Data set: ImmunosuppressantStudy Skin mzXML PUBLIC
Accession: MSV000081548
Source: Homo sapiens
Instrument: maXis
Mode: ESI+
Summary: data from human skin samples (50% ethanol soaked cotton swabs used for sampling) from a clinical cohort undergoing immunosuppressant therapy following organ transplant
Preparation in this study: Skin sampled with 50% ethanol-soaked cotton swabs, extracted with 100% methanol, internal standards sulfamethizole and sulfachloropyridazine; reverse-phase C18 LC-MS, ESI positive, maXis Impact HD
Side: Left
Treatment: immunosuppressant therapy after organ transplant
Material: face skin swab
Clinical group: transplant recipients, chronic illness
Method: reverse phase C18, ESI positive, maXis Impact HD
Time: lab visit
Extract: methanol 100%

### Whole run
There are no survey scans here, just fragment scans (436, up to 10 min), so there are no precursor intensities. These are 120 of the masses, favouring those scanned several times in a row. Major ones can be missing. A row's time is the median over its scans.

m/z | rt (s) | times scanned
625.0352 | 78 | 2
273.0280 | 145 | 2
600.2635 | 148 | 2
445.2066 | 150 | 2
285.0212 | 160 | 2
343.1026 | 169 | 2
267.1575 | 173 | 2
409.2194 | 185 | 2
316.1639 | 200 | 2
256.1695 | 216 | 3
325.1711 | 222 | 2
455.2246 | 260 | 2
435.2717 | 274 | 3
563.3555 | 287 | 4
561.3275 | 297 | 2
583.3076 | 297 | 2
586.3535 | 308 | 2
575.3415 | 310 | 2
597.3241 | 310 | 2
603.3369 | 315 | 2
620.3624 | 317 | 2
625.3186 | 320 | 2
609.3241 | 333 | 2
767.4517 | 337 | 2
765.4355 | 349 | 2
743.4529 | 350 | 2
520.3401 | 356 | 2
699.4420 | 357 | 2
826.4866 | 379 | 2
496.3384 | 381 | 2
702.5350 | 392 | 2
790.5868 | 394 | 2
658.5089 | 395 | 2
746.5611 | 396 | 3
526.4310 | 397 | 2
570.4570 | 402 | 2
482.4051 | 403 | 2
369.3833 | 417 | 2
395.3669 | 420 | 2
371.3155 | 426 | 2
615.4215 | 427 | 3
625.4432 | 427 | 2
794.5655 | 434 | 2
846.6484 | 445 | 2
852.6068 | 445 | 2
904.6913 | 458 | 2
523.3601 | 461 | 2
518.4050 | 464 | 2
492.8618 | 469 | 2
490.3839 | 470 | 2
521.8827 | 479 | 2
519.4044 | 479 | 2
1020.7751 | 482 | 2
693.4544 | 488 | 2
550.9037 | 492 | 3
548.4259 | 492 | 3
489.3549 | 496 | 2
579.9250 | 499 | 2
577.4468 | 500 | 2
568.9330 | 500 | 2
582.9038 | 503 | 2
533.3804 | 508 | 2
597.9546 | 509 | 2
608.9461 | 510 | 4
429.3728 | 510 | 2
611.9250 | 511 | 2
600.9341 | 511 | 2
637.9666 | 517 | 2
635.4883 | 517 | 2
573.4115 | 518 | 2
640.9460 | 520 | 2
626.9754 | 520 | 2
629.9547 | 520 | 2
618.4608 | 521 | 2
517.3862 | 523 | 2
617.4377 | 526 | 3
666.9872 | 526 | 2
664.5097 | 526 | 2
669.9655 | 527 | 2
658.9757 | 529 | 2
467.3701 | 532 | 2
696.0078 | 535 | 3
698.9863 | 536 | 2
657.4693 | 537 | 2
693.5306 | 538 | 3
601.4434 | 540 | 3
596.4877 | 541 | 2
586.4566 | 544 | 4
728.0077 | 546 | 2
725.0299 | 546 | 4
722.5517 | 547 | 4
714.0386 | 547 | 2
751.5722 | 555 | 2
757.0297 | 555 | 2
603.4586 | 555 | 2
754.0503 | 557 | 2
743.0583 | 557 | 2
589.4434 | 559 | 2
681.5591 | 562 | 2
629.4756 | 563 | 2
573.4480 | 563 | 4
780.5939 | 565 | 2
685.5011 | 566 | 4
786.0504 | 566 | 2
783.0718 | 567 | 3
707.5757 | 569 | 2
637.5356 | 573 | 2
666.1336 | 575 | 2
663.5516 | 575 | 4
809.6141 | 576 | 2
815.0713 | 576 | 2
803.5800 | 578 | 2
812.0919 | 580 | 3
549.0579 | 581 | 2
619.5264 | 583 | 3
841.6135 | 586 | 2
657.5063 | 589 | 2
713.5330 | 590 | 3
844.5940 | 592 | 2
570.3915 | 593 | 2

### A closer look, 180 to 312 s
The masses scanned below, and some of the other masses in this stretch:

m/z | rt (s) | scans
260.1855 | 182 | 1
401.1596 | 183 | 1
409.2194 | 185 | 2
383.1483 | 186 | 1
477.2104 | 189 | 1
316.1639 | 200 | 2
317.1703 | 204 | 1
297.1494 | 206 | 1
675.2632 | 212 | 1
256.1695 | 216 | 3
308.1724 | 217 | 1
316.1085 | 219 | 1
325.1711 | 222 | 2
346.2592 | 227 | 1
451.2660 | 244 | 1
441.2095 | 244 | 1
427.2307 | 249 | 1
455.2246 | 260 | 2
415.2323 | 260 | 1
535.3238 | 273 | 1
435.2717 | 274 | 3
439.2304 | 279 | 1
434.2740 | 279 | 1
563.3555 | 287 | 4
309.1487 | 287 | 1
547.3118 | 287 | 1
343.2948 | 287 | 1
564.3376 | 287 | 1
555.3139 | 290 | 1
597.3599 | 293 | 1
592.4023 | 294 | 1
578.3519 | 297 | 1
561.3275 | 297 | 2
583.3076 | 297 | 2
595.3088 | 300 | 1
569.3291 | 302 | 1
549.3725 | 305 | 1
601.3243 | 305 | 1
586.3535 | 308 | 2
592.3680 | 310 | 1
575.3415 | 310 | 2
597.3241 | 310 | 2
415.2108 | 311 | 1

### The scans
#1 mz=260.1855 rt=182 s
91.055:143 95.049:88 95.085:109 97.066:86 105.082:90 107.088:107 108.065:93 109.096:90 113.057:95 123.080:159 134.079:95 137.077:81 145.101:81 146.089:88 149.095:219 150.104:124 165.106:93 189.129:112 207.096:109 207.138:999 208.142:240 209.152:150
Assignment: Tentative composition C13H26NO4+. Estimated probability 0.83.

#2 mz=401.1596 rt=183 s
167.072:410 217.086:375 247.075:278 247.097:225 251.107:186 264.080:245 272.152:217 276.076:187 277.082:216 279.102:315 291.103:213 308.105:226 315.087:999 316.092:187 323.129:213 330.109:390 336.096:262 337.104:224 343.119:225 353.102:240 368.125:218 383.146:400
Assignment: [M+H-H2O]+ of C22H26O8; best candidate, uncertain: syringaresinol, COc1cc(C2OCC3C(c4cc(OC)c(O)c(OC)c4)OCC23)cc(OC)c1O. Estimated probability 0.52.
Structure candidates for C22H26O8 [M+H-H2O]+, most likely first: syringaresinol, COc1cc(C2OCC3C(c4cc(OC)c(O)c(OC)c4)OCC23)cc(OC)c1O: 52%; none of these: 48%

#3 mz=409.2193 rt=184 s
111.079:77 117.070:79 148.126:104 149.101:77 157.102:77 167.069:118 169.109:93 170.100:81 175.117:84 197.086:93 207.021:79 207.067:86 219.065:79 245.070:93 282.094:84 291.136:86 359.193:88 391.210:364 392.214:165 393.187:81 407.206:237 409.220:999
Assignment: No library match. No confident formula. Neutral losses: H2O to 391.210. Low-mass fragments fit 157.102 C12H13+, 117.070 C9H9+.

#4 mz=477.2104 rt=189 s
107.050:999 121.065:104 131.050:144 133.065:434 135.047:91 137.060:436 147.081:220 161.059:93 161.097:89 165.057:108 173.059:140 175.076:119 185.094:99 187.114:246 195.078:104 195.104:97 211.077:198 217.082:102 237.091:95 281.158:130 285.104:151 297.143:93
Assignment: C25H33O9+; most likely C25H32O9 as [M+H]+. No structure assigned. Estimated probability 0.82.

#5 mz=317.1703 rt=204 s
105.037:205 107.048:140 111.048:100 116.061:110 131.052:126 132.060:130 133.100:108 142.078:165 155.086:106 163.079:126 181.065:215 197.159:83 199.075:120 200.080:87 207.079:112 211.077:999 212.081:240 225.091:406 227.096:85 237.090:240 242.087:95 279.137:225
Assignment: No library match. No confident formula. Low-mass fragments fit 155.086 C12H11+.

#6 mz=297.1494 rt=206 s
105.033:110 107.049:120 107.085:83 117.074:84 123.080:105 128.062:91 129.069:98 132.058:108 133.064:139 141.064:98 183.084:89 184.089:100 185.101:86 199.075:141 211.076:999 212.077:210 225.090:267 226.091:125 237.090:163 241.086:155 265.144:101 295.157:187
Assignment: Tentative composition C19H21O3+. A better scan would help confirm this. Estimated probability 0.78.

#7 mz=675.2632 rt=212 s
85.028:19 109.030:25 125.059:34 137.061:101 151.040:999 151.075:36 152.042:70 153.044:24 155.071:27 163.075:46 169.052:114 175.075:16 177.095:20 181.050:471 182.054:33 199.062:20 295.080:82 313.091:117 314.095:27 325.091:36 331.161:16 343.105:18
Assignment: Tentatively COc1cc(CC(CO)C(CO)Cc2ccc(OC3OC(COC(=O)c4ccc(O)c(OC)c4)C(O)C(O)C3O)c(OC)c2)ccc1O or a related isomer (C34H42O14, [M+H]+). Estimated probability 0.56.

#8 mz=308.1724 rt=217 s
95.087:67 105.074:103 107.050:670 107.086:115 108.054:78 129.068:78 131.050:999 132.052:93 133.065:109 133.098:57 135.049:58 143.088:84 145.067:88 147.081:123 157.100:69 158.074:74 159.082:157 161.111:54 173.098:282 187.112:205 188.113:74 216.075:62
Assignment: Tentative composition C14H22N5O3+. The call may need more than this one scan. Estimated probability 0.59.

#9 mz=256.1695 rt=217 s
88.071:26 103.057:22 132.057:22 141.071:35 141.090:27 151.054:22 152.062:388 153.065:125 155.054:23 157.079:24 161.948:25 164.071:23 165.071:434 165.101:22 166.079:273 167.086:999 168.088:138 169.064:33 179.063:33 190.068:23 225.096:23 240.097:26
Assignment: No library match. Tentative formulas, best first: C17H22NO+ 0.83. If right, neutral C17H21NO, [M+H]+.

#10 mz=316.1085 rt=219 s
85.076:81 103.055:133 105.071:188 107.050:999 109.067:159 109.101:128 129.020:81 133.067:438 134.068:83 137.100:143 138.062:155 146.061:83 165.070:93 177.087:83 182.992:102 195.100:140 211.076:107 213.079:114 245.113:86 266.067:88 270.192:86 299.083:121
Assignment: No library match. Tentative formulas, best first: C14H17F3N3S+ 0.13. Neutral losses: NH3 to 299.083. Low-mass fragments fit 109.101 C8H13+, 105.071 C8H9+, 103.055 C8H7+, 85.076 C4H9N2+.

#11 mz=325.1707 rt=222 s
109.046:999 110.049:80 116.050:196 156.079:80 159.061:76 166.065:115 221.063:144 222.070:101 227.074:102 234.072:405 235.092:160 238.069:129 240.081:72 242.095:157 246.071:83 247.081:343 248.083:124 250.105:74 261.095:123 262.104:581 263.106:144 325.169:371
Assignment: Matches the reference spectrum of Citalopram. Formula C20H21FN2O, ion [M+H]+, structure CN(C)CCCC1(c2ccc(F)cc2)OCc2cc(C#N)ccc21.

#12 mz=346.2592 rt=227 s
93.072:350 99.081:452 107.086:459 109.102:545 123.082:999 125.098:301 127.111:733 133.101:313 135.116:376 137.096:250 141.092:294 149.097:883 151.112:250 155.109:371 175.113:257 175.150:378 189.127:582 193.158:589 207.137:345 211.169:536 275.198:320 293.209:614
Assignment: Tentative composition C18H36NO5+. A better scan would help confirm this. Estimated probability 0.85.

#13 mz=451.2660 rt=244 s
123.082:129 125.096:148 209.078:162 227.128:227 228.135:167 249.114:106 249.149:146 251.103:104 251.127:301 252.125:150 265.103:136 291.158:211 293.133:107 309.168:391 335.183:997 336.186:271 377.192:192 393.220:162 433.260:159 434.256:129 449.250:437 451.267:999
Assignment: Tentative composition C23H40NaO7+. Estimated probability 0.59.

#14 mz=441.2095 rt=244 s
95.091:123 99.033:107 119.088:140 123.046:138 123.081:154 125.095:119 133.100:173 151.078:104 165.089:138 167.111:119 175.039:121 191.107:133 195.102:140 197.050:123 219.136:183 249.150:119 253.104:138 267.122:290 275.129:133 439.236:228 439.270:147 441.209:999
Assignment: Ion formula C20H34NaO9+; adduct and structure open. This ion alone may not settle the call.

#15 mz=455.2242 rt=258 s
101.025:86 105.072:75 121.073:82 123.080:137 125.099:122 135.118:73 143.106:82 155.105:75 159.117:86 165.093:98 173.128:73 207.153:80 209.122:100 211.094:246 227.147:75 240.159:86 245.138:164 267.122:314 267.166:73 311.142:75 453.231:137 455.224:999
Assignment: Tentative composition C21H36NaO9+. A better scan would help confirm this.

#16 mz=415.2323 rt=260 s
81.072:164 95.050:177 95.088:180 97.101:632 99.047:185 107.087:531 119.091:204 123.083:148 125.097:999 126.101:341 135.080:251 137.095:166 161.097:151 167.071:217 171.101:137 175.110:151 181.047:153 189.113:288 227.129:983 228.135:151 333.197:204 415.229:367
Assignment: Tentative composition C21H35O8+. This ion alone may not settle the call. Estimated probability 0.73.

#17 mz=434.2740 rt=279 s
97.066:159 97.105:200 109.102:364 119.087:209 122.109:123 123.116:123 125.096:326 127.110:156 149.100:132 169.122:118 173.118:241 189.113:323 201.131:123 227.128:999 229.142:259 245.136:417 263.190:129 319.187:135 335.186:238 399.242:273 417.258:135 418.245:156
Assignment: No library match. No confident formula. Low-mass fragments fit 173.118 C9H17O3+, 123.116 C9H15+, 109.102 C8H13+, 97.066 C6H9O+.

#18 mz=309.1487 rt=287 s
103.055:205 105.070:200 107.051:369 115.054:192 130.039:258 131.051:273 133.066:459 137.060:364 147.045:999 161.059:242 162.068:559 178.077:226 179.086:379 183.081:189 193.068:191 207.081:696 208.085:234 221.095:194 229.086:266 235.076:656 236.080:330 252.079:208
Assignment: Tentative composition C20H21O3+. Estimated probability 0.81.

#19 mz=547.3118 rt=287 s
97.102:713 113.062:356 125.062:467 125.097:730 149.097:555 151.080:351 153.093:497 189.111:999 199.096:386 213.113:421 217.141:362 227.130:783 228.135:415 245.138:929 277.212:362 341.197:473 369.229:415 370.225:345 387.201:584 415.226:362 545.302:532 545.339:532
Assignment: Tentative composition C27H47O11+. A better scan would help confirm this.

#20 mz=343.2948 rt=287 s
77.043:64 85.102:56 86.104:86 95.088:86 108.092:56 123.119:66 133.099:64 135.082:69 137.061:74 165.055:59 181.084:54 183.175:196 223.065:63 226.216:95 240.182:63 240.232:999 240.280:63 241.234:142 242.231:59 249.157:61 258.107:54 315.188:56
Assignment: Ion formula C19H39N2O3+; adduct and structure open. Estimated probability 0.99.

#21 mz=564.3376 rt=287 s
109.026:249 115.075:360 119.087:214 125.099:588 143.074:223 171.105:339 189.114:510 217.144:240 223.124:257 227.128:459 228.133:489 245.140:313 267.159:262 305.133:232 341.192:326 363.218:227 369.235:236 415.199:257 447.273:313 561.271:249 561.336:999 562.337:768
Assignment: Tentative composition C27H50NO11+. This ion alone may not settle the call.

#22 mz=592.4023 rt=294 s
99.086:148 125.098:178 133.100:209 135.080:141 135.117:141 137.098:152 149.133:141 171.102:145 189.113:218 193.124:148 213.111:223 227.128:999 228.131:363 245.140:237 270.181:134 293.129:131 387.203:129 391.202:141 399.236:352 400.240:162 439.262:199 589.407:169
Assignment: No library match. No confident formula. Low-mass fragments fit 171.102 C9H15O3+, 149.133 C11H17+, 135.117 C10H15+.

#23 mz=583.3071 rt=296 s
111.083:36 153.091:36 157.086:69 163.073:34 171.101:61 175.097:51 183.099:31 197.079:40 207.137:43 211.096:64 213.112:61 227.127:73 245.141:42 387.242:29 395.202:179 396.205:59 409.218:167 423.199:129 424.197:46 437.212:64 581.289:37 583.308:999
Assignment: Tentative composition C28H48NaO11+.

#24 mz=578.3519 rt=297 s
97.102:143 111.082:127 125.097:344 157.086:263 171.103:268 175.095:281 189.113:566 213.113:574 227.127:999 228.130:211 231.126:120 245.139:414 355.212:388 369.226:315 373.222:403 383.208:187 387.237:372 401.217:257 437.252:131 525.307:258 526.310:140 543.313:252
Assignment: Ion formula C28H52NO11+; adduct and structure open. Estimated probability 0.95.

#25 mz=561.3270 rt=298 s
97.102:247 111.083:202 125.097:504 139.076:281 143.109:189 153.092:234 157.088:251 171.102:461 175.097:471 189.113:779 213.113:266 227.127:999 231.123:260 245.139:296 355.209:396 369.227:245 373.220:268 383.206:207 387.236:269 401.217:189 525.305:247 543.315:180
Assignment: Tentative composition C28H49O11+.

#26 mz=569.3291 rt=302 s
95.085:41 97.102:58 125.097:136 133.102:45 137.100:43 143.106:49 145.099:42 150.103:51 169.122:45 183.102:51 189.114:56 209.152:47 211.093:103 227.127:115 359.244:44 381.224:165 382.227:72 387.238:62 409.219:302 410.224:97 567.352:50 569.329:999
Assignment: C28H50NaO10+; most likely C28H50O10 as [M+Na]+. No structure assigned. This ion alone may not settle the call. Estimated probability 0.80.

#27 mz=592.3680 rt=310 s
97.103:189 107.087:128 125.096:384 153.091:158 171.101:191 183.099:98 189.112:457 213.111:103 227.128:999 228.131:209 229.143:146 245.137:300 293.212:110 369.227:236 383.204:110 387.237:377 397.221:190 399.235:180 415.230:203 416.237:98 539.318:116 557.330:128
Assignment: C29H54NO11+; most likely C29H50O11 as [M+NH4]+. No structure assigned. Estimated probability 0.91.

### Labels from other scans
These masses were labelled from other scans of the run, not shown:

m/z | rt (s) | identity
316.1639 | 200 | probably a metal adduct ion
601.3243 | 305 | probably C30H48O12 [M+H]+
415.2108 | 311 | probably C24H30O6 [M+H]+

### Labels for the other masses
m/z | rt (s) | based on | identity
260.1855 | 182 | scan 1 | tentatively C13H26NO4+
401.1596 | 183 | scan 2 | tentatively syringaresinol, C22H26O8 [M+H-H2O]+
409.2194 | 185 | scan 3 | unlabelled
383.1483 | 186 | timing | probably [M+H-2H2O]+ of the molecule that gives 401.1596 (tentatively syringaresinol)
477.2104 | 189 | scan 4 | probably C25H32O9 [M+H]+
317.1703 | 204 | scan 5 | unlabelled
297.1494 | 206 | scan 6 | tentatively C19H21O3+
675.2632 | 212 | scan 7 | tentatively COc1cc(CC(CO)C(CO)Cc2ccc(OC3OC(COC(=O)c4ccc(O)c(OC)c4)C(O)C(O)C3O)c(OC)c2)ccc1O or an isomer, C34H42O14 [M+H]+
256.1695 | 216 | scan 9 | unlabelled
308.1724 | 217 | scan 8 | tentatively C14H22N5O3+
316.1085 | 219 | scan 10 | unlabelled
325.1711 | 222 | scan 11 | putatively Citalopram, C20H21FN2O [M+H]+
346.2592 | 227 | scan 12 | tentatively C18H36NO5+
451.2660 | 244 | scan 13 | tentatively C23H40NaO7+
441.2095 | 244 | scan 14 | probably C20H34NaO9+
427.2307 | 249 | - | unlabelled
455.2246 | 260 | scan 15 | tentatively C21H36NaO9+
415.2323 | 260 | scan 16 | tentatively C21H35O8+
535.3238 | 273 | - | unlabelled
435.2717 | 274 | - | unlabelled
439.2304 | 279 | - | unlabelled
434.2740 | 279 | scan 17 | unlabelled
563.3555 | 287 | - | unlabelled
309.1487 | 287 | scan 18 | tentatively C20H21O3+
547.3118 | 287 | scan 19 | tentatively C27H47O11+
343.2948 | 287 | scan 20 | C19H39N2O3+
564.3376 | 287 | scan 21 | tentatively C27H50NO11+
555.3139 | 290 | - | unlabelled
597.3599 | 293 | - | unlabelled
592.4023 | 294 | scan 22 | unlabelled
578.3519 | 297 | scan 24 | C28H52NO11+
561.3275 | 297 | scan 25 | tentatively C28H49O11+
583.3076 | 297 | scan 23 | tentatively C28H48NaO11+
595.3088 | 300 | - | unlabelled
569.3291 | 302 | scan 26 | probably C28H50O10 [M+Na]+
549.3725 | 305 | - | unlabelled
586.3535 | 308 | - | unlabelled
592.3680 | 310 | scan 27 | probably C29H50O11 [M+NH4]+
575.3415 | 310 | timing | probably [M+H]+ of the molecule that gives 592.3680 (C29H50O11)
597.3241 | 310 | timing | probably [M+Na]+ of the molecule that gives 592.3680 (C29H50O11)

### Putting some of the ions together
- At 183 s, 2 masses probably come from one molecule, tentatively syringaresinol (C22H26O8): 401.1596 [M+H-H2O]+ and 383.1483 [M+H-2H2O]+.
- At 310 s, 3 masses probably come from one molecule, C29H50O11: 592.3680 [M+NH4]+, 575.3415 [M+H]+ and 597.3241 [M+Na]+.